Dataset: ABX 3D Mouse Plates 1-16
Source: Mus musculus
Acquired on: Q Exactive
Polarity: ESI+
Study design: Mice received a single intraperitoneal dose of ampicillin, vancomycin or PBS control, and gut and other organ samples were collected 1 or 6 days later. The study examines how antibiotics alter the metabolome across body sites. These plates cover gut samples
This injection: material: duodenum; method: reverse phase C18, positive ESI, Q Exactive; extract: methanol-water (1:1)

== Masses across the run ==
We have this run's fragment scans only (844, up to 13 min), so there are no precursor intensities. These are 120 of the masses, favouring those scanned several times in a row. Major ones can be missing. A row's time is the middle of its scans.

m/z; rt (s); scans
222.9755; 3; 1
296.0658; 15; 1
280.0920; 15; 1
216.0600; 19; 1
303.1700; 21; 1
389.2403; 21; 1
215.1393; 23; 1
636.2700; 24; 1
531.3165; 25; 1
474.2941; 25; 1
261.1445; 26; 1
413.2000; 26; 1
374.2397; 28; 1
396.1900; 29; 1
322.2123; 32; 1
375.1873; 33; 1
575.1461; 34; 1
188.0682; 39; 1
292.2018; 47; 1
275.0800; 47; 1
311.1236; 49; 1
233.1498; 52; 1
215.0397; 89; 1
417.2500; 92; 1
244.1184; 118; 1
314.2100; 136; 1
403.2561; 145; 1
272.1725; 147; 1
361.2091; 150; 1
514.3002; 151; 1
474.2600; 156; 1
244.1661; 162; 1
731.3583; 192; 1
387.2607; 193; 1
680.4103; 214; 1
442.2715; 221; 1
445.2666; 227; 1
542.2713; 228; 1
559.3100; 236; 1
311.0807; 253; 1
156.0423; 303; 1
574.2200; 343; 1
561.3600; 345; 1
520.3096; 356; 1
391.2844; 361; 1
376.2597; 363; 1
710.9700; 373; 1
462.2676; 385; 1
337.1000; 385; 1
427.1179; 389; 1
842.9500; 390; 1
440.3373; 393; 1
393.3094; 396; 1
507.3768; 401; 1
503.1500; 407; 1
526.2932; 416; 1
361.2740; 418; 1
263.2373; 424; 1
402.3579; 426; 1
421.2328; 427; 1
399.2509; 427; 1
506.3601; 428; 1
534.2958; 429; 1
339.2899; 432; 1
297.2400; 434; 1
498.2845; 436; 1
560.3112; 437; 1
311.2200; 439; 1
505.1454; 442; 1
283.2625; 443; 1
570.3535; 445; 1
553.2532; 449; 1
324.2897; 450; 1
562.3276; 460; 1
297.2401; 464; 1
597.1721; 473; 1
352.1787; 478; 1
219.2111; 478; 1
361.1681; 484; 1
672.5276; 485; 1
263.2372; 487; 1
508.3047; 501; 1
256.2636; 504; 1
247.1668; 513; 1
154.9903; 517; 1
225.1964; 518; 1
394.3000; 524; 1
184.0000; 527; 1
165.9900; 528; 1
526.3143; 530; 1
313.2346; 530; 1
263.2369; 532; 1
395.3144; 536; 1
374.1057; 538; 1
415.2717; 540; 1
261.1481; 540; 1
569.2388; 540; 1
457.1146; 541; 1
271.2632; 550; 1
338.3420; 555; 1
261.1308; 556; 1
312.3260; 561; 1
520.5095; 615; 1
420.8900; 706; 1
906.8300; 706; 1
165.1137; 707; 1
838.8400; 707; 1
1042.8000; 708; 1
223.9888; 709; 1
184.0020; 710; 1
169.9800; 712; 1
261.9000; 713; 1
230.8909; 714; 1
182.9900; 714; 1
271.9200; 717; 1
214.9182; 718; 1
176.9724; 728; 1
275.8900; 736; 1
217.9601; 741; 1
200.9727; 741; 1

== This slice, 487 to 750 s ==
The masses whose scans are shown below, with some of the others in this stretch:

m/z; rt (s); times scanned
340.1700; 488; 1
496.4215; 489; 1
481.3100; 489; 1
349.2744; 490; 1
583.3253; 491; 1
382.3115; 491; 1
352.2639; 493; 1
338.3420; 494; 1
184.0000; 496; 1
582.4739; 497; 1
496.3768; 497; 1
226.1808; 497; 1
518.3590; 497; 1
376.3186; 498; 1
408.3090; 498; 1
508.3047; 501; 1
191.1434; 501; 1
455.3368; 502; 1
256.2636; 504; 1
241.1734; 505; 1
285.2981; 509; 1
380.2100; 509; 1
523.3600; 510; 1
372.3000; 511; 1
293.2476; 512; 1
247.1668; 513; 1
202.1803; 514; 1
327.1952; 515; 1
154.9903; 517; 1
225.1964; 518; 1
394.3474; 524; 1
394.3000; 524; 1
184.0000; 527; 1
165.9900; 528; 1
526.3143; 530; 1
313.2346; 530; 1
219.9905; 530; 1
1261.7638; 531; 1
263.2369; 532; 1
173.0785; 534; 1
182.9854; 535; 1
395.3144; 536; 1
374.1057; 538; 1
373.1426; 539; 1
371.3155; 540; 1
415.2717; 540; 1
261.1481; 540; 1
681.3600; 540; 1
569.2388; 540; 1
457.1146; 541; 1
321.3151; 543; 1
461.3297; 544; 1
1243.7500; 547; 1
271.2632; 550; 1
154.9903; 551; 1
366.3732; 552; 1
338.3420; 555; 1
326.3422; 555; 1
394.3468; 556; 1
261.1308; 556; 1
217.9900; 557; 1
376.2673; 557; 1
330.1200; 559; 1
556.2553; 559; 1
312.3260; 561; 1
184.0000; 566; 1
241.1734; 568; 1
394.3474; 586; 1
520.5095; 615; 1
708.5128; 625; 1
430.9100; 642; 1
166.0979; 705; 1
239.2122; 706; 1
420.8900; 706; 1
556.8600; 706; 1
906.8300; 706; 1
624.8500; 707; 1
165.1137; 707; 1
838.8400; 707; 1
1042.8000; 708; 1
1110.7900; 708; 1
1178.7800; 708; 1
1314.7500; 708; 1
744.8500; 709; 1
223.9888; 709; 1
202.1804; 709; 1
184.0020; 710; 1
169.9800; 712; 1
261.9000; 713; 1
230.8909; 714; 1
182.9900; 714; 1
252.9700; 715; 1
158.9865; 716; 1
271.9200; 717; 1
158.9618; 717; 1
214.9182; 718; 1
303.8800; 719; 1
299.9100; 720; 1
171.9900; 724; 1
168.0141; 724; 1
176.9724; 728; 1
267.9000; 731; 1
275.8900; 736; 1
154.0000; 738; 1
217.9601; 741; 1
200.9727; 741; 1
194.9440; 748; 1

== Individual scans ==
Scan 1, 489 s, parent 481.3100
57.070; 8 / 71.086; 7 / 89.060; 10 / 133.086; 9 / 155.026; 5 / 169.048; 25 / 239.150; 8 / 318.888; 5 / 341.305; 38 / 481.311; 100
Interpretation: Fragments with one fitting formula: 89.060 C4H9O2+, 71.086 C5H11+, 57.070 C4H9+. No formula scored well. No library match.

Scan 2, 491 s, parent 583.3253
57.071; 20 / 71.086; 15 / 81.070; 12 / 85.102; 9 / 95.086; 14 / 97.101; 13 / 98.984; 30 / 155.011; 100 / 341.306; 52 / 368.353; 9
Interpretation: Likely the lipid LPI 18:0 (C27H53O12P, [M+H-H2O]+).
Peaks: 341.306 C21H41O3+ | 155.011 C3H8O5P+ | 98.984 H4O4P+ | 97.101 C7H13+ | 95.086 C7H11+ | 85.102 C6H13+ | 81.070 C6H9+ | 71.086 C5H11+ | 57.071 C4H9+

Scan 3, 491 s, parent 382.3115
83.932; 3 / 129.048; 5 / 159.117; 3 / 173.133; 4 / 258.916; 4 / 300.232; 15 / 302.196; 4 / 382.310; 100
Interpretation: Fragments with one fitting formula: 173.133 C13H17+, 159.117 C12H15+. No formula scored well. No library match.

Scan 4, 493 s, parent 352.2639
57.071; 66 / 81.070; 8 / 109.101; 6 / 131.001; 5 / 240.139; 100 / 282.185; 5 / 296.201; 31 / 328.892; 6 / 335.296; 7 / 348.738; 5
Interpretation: Best ion formula, uncertain: C24H34NO+.
Peaks: 296.201 C20H26NO+ (loss of C4H8) | 282.185 C19H24NO+ (loss of C5H10) | 240.139 C16H18NO+ | 109.101 C8H13+ | 81.070 C6H9+ | 57.071 C4H9+

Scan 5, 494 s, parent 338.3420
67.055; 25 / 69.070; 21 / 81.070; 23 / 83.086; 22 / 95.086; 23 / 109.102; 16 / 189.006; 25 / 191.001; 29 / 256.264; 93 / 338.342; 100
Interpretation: Ion formula C22H44NO+; adduct and structure open.
Peaks: 338.342 C22H44NO+ (precursor) | 256.264 C16H34NO+ (loss of C6H10) | 109.102 C8H13+ | 95.086 C7H11+ | 83.086 C6H11+ | 81.070 C6H9+ | 69.070 C5H9+ | 67.055 C5H7+

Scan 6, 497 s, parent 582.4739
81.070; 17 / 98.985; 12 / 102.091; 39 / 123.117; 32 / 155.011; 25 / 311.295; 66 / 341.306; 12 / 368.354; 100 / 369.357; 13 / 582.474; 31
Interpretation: Ion formula C34H64NO6+; adduct and structure open.
Peaks: 582.474 C34H64NO6+ (precursor) | 368.354 C23H46NO2+ | 341.306 C21H41O3+ | 311.295 C20H39O2+ | 123.117 C9H15+ | 102.091 C5H12NO+ | 81.070 C6H9+

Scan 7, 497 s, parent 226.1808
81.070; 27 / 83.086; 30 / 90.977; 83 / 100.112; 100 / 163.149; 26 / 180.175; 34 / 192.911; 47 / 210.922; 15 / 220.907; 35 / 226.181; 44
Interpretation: Best ion formula, uncertain: C13H24NO2+.
Peaks: 226.181 C13H24NO2+ (precursor) | 180.175 C12H22N+ (loss of CH2O2) | 163.149 C12H19+ (loss of CH5NO2) | 100.112 C6H14N+ | 83.086 C6H11+ | 81.070 C6H9+

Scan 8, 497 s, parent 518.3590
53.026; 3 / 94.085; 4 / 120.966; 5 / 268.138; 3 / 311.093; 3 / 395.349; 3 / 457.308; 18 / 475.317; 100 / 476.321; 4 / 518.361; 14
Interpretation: Likely the lipid LPE O-20:0 (C25H54NO6P, [M+Na]+).
Peaks: 518.361 C25H54NNaO6P+ (precursor) | 475.317 C23H49NaO6P+ (loss of C2H5N) | 457.308 C23H47NaO5P+ (loss of C2H7NO)

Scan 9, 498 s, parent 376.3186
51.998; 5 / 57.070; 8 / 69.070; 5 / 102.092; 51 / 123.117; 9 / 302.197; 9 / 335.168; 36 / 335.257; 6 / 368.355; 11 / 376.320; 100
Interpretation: Fragments with one fitting formula: 123.117 C9H15+, 102.092 C5H12NO+, 69.070 C5H9+, 57.070 C4H9+. No formula scored well. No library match.

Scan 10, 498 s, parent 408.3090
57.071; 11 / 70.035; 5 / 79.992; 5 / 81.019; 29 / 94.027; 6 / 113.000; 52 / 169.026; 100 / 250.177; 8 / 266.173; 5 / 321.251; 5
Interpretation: Fragments with one fitting formula: 57.071 C4H9+. Ranked ion formulas (unconfirmed): C22H43NNaO4+, score 0.09. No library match.

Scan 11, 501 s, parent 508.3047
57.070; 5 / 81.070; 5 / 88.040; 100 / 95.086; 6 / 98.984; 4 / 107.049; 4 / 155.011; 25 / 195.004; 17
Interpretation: Best ion formula, uncertain: C24H47NO8P+. Likely class: Glycerophospholipids.
Peaks: 155.011 C3H8O5P+ | 98.984 H4O4P+ | 95.086 C7H11+ | 88.040 C3H6NO2+ | 81.070 C6H9+ | 57.070 C4H9+

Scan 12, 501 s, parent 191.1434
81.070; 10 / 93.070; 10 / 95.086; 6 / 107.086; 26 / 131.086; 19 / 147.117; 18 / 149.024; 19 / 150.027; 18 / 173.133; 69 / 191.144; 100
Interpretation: Ion formula C13H19O+; adduct and structure open.
Peaks: 191.144 C13H19O+ (precursor) | 173.133 C13H17+ (loss of H2O) | 147.117 C11H15+ (loss of C2H4O) | 131.086 C10H11+ (loss of C3H8O) | 107.086 C8H11+ (loss of C5H8O) | 95.086 C7H11+ (loss of C6H8O) | 93.070 C7H9+ (loss of C6H10O) | 81.070 C6H9+

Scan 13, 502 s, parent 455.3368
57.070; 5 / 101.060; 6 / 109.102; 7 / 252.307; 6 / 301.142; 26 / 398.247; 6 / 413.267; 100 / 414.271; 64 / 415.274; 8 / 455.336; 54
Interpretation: Fragments with one fitting formula: 109.102 C8H13+, 101.060 C5H9O2+, 57.070 C4H9+. No formula scored well. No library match.

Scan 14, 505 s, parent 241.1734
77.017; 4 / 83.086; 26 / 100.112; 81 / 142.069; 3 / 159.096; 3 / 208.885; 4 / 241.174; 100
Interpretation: [M+H]+ of C13H24N2S; best candidate, uncertain: N,N'-Dicyclohexylthiourea, S=C(NC1CCCCC1)NC1CCCCC1. Likely class: Thioureas.
Peaks: 241.174 C13H25N2S+ (precursor) | 100.112 C6H14N+ | 83.086 C6H11+
Chance of each structure for C13H24N2S [M+H]+: N,N'-Dicyclohexylthiourea, S=C(NC1CCCCC1)NC1CCCCC1: 0.62 | not listed: 0.38

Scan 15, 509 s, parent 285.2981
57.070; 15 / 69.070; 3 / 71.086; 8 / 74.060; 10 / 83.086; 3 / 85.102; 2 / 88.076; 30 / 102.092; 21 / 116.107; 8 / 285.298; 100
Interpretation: Fragments with one fitting formula: 85.102 C6H13+, 83.086 C6H11+, 74.060 C3H8NO+, 71.086 C5H11+, 69.070 C5H9+, 57.070 C4H9+. No formula scored well. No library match.

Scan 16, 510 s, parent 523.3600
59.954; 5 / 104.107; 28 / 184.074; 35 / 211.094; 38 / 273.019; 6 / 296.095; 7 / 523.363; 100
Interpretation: Best ion formula, uncertain: C26H53NO7P+. Likely class: Glycerophospholipids. The selected precursor is its M+1 isotope peak.

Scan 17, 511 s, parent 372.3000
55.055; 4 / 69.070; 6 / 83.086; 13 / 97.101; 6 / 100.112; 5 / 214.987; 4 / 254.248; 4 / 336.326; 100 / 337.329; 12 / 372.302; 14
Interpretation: Fragments with one fitting formula: 97.101 C7H13+, 83.086 C6H11+, 69.070 C5H9+. No formula scored well. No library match.

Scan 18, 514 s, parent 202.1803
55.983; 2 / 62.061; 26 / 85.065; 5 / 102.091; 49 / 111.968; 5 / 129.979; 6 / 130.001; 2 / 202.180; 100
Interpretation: [M+H]+ of C11H23NO2, probably 4-Hydroxy-1-(2-hydroxyethyl)-2,2,6,6-tetramethylpiperidine, CC1(C)CC(O)CC(C)(C)N1CCO. Likely class: Piperidines.
Peaks: 202.180 C11H24NO2+ (precursor) | 102.091 C5H12NO+ | 85.065 C5H9O+ | 62.061 C2H8NO+
Chance of each structure for C11H23NO2 [M+H]+: 4-Hydroxy-1-(2-hydroxyethyl)-2,2,6,6-tetramethylpiperidine, CC1(C)CC(O)CC(C)(C)N1CCO: 0.77 | 1-(2-hydroxyethyl)-2,2,5,6-tetramethylpiperidin-4-ol, CC1C(O)CC(C)(C)N(CCO)C1C: 0.04 | 1-(2-hydroxyethyl)-2,2,5,5-tetramethylpiperidin-4-ol, CC1(C)CN(CCO)C(C)(C)CC1O: 0.04 | not listed: 0.15

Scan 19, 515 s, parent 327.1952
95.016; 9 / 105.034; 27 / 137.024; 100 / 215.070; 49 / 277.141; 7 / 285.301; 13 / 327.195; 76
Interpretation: Octabenzone, CCCCCCCCOc1ccc(C(=O)c2ccccc2)c(O)c1; C21H26O3, [M+H]+. No standard was run. Likely class: Benzene and substituted derivatives.
Peaks: 327.195 C21H27O3+ (precursor) | 215.070 C13H11O3+ (*Oc1ccc(C(=O)c2ccccc2)c(O)c1) | 137.024 C7H5O3+ | 105.034 C7H5O+ benzoyl
Chance of each structure for C21H26O3 [M+H]+: Octabenzone, CCCCCCCCOc1ccc(C(=O)c2ccccc2)c(O)c1: 0.92 | not listed: 0.08

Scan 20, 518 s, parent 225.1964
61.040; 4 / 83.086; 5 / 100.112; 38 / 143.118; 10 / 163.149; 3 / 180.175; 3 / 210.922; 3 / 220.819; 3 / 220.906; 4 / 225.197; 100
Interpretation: Dicyclohexylurea, O=C(NC1CCCCC1)NC1CCCCC1; C13H24N2O, [M+H]+. No standard was run. Likely class: Organic carbonic acids and derivatives.
Peaks: 225.197 C13H25N2O+ (precursor) | 180.175 C12H22N+ (loss of CH3NO) | 163.149 C12H19+ (loss of CH6N2O) | 143.118 C7H15N2O+ (*NC(=O)NC1CCCCC1) | 100.112 C6H14N+ (*NC1CCCCC1) | 83.086 C6H11+ (*C1CCCCC1)
Chance of each structure for C13H24N2O [M+H]+: Dicyclohexylurea, O=C(NC1CCCCC1)NC1CCCCC1: 0.93 | not listed: 0.07

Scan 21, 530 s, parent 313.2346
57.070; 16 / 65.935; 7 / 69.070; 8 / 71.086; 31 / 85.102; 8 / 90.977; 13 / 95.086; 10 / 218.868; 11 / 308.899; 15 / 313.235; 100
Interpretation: Fragments with one fitting formula: 95.086 C7H11+, 85.102 C6H13+, 71.086 C5H11+, 69.070 C5H9+, 57.070 C4H9+. No formula scored well. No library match.

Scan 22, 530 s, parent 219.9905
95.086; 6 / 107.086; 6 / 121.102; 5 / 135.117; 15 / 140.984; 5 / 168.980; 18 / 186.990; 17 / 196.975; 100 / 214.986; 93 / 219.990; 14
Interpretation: Likely inorganic or metal-containing ion. A better scan would help confirm this.

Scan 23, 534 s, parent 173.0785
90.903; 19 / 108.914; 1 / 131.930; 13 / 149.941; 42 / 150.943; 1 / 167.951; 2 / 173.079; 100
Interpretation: Likely inorganic or metal-containing ion.

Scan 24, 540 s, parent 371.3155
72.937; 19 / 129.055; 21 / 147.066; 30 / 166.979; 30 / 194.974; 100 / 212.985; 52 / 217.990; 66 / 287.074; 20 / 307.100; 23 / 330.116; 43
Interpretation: Ion formula C22H43O4+; adduct and structure open. Some main peaks are unassigned, so the spectrum may be mixed.

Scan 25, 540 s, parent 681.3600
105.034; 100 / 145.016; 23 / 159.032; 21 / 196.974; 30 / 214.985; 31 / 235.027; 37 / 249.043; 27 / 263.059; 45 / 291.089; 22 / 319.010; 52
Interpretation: No formula scored well. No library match.

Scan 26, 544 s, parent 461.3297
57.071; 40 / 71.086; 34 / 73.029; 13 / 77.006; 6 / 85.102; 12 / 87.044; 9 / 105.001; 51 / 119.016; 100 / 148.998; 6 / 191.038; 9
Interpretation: Best ion formula, uncertain: C25H49O5S+.
Peaks: 191.038 C7H11O4S+ | 119.016 C4H7O2S+ | 105.001 C3H5O2S+ | 87.044 C4H7O2+ | 85.102 C6H13+ | 77.006 C2H5OS+ | 73.029 C3H5O2+ | 71.086 C5H11+ | 57.071 C4H9+

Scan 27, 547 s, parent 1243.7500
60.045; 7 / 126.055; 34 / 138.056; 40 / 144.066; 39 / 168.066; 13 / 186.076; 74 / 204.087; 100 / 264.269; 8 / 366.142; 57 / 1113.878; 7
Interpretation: [M+H]+ of C60H110N2O24; a weak lead is iGb4Cer t18:0/16:1, CCCCCCC=CCCCCCCCC(=O)NC(COC1OC(CO)C(OC2OC(CO)C(O)C(OC3OC(CO)C(O)C(OC4OC(CO)C(O)C(O)C4NC(C)=O)C3O)C2O)C(O)C1O)C(O)C(O)CCCCCCCCCCCCCC or something close to it. Likely class: Sphingolipids.
Peaks: 264.269 C18H34N+ | 204.087 C8H14NO5+ | 186.076 C8H12NO4+ | 168.066 C8H10NO3+ | 144.066 C6H10NO3+ | 138.056 C7H8NO2+ | 126.055 C6H8NO2+ | 60.045 C2H6NO+

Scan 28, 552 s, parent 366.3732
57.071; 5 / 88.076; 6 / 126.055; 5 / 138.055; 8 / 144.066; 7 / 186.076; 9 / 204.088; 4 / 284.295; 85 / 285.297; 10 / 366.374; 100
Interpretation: Best ion formula, uncertain: C24H48NO+.
Peaks: 366.374 C24H48NO+ (precursor) | 284.295 C18H38NO+ (loss of C6H10) | 88.076 C4H10NO+ | 57.071 C4H9+

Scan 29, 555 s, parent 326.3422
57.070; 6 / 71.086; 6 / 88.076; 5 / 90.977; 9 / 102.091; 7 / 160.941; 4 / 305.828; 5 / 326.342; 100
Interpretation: Best ion formula, uncertain: C21H44NO+.
Peaks: 326.342 C21H44NO+ (precursor) | 102.091 C5H12NO+ | 88.076 C4H10NO+ | 71.086 C5H11+ | 57.070 C4H9+

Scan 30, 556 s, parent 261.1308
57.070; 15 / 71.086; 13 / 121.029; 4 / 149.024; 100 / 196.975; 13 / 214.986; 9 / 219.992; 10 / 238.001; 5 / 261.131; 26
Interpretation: Fragments with one fitting formula: 71.086 C5H11+, 57.070 C4H9+. No formula scored well. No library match.

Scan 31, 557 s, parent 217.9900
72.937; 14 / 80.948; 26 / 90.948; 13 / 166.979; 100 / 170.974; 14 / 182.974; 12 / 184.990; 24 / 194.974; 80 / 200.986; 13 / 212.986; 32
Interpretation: Likely inorganic or metal-containing ion.

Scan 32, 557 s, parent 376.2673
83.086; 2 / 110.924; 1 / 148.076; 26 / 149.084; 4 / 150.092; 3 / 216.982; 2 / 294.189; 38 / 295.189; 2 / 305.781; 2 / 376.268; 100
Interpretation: Fragments with one fitting formula: 150.092 C9H12NO+, 83.086 C6H11+. Ranked ion formulas (unconfirmed): C23H38NOS+, score 0.33. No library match.

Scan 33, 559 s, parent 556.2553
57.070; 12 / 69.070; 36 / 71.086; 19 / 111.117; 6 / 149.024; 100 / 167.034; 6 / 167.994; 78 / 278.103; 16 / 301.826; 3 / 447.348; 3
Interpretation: Fragments with one fitting formula: 111.117 C8H15+, 71.086 C5H11+, 69.070 C5H9+, 57.070 C4H9+. No formula scored well. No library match.

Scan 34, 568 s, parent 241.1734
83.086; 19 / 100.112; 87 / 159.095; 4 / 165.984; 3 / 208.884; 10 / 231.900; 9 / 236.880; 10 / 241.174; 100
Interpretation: [M+H]+ of C13H24N2S; best candidate, uncertain: N,N'-Dicyclohexylthiourea, S=C(NC1CCCCC1)NC1CCCCC1. Likely class: Thioureas.
Peaks: 241.174 C13H25N2S+ (precursor) | 159.095 C7H15N2S+ (loss of C6H10) | 100.112 C6H14N+ | 83.086 C6H11+
Chance of each structure for C13H24N2S [M+H]+: N,N'-Dicyclohexylthiourea, S=C(NC1CCCCC1)NC1CCCCC1: 0.63 | not listed: 0.37

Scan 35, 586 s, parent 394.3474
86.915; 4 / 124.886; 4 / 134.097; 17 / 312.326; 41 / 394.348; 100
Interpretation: Best ion formula, uncertain: C28H44N+.

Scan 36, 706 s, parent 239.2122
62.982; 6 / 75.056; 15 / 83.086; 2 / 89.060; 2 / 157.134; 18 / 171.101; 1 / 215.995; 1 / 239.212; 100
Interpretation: C14H27N2O+; most likely C14H26N2O as [M+H]+. No structure assigned.
Peaks: 239.212 C14H27N2O+ (precursor) | 157.134 C8H17N2O+ (loss of C6H10) | 83.086 C6H11+ | 75.056 C2H7N2O+

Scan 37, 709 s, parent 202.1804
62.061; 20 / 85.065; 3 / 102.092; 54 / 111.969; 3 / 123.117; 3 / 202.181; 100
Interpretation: [M+H]+ of C11H23NO2, probably 4-Hydroxy-1-(2-hydroxyethyl)-2,2,6,6-tetramethylpiperidine, CC1(C)CC(O)CC(C)(C)N1CCO. Likely class: Piperidines.
Peaks: 202.181 C11H24NO2+ (precursor) | 123.117 C9H15+ | 102.092 C5H12NO+ | 85.065 C5H9O+ | 62.061 C2H8NO+
Chance of each structure for C11H23NO2 [M+H]+: 4-Hydroxy-1-(2-hydroxyethyl)-2,2,6,6-tetramethylpiperidine, CC1(C)CC(O)CC(C)(C)N1CCO: 0.78 | 1-(2-hydroxyethyl)-2,2,5,6-tetramethylpiperidin-4-ol, CC1C(O)CC(C)(C)N(CCO)C1C: 0.04 | 1-(2-hydroxyethyl)-2,2,5,5-tetramethylpiperidin-4-ol, CC1(C)CN(CCO)C(C)(C)CC1O: 0.04 | not listed: 0.14

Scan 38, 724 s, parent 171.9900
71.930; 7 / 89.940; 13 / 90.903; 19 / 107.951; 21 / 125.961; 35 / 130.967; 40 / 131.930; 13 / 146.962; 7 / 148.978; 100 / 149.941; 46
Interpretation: Likely inorganic or metal-containing ion.

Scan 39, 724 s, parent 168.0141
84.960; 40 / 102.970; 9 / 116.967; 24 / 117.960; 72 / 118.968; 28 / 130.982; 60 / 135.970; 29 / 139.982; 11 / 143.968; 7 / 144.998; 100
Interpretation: Likely inorganic or metal-containing ion.

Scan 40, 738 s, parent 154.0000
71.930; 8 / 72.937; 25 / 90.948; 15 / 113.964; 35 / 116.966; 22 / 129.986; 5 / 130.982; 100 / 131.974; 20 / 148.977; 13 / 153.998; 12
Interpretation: Likely inorganic or metal-containing ion.

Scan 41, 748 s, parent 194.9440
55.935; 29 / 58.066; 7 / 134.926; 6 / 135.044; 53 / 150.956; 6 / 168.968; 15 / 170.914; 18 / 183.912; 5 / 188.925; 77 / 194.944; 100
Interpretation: Likely inorganic or metal-containing ion.

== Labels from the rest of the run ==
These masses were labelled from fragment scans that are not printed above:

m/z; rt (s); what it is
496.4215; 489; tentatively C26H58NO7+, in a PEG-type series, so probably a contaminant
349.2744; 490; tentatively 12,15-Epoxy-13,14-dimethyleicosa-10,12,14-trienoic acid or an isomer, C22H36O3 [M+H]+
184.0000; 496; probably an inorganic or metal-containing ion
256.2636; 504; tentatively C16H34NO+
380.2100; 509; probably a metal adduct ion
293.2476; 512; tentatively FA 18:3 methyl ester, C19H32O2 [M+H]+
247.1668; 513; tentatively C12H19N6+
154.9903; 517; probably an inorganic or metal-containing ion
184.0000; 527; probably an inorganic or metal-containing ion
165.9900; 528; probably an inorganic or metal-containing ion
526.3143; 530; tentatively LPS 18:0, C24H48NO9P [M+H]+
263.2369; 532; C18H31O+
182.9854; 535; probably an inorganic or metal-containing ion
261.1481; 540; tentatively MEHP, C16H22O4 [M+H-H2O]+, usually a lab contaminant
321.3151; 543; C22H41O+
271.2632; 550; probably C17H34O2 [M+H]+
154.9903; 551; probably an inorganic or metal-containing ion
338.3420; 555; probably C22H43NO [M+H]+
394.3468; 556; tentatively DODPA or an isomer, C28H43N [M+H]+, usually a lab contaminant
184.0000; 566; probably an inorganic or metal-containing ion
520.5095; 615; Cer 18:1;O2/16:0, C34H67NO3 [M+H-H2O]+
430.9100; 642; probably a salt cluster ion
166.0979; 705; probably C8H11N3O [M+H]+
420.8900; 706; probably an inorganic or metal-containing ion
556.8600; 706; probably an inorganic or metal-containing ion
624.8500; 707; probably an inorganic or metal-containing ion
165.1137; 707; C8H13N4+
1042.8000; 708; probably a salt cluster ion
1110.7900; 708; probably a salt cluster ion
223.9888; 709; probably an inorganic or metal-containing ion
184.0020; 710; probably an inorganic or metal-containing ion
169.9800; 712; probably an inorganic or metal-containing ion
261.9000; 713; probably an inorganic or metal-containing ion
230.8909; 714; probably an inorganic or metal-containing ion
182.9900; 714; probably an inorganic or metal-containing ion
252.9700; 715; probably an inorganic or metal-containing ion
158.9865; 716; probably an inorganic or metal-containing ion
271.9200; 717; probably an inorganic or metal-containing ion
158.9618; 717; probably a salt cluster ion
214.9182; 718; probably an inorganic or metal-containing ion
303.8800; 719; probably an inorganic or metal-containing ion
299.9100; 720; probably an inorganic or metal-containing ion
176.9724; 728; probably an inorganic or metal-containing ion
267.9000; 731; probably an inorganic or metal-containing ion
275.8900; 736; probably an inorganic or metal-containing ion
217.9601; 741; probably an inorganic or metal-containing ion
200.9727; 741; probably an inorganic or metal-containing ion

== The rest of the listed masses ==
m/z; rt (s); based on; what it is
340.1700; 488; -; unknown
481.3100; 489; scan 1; unknown
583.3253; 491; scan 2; likely LPI 18:0, C27H53O12P [M+H-H2O]+
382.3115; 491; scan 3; unknown
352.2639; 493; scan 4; tentatively C24H34NO+
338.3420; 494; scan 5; C22H44NO+
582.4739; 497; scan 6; C34H64NO6+
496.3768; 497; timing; probably [M+H]+ of the molecule that gives 518.3590 (likely LPE O-20:0)
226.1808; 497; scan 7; tentatively C13H24NO2+
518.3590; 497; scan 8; likely LPE O-20:0, C25H54NO6P [M+Na]+
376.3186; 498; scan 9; unknown
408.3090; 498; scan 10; unknown
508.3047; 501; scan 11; tentatively C24H47NO8P+
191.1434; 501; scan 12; C13H19O+
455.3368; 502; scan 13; unknown
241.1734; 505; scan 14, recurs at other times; tentatively N,N'-Dicyclohexylthiourea, C13H24N2S [M+H]+, usually a lab contaminant (perhaps background, or a peak's tail)
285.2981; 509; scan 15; unknown
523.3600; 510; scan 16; perhaps an isotope peak of C26H53NO7P+
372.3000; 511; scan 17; unknown
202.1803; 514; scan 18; likely 4-Hydroxy-1-(2-hydroxyethyl)-2,2,6,6-tetramethylpiperidine, C11H23NO2 [M+H]+, usually a lab contaminant
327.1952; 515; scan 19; Octabenzone, C21H26O3 [M+H]+, usually a lab contaminant
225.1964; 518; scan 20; Dicyclohexylurea, C13H24N2O [M+H]+, usually a lab contaminant
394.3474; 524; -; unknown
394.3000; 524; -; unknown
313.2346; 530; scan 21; unknown
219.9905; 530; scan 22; probably an inorganic or metal-containing ion
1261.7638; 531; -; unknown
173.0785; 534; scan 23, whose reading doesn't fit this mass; unknown
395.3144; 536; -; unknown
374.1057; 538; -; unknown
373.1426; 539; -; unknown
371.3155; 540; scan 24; probably C22H43O4+ (the spectrum may be mixed)
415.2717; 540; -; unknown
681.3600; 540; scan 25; unknown
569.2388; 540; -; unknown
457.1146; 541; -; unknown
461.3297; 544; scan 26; tentatively C25H49O5S+
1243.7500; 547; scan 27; tentatively iGb4Cer t18:0/16:1 or an isomer, C60H110N2O24 [M+H]+
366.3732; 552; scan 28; tentatively C24H48NO+
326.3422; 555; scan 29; tentatively C21H44NO+
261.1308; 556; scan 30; unknown
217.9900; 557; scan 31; probably an inorganic or metal-containing ion
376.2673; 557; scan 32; unknown
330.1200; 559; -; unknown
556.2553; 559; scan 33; unknown
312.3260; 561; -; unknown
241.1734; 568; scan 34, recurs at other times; tentatively N,N'-Dicyclohexylthiourea, C13H24N2S [M+H]+, usually a lab contaminant (perhaps background, or a peak's tail)
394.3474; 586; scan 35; tentatively C28H44N+
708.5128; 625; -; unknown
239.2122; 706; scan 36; probably C14H26N2O [M+H]+
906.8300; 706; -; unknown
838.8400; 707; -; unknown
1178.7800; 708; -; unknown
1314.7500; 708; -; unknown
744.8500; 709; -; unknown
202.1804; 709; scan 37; likely 4-Hydroxy-1-(2-hydroxyethyl)-2,2,6,6-tetramethylpiperidine, C11H23NO2 [M+H]+, usually a lab contaminant
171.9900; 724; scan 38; probably an inorganic or metal-containing ion
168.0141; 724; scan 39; probably an inorganic or metal-containing ion
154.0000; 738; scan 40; probably an inorganic or metal-containing ion
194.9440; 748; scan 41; probably an inorganic or metal-containing ion

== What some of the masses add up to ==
- At 497 s, 2 masses probably come from one molecule, likely LPE O-20:0 (C25H54NO6P): 518.3590 [M+Na]+ and 496.3768 [M+H]+.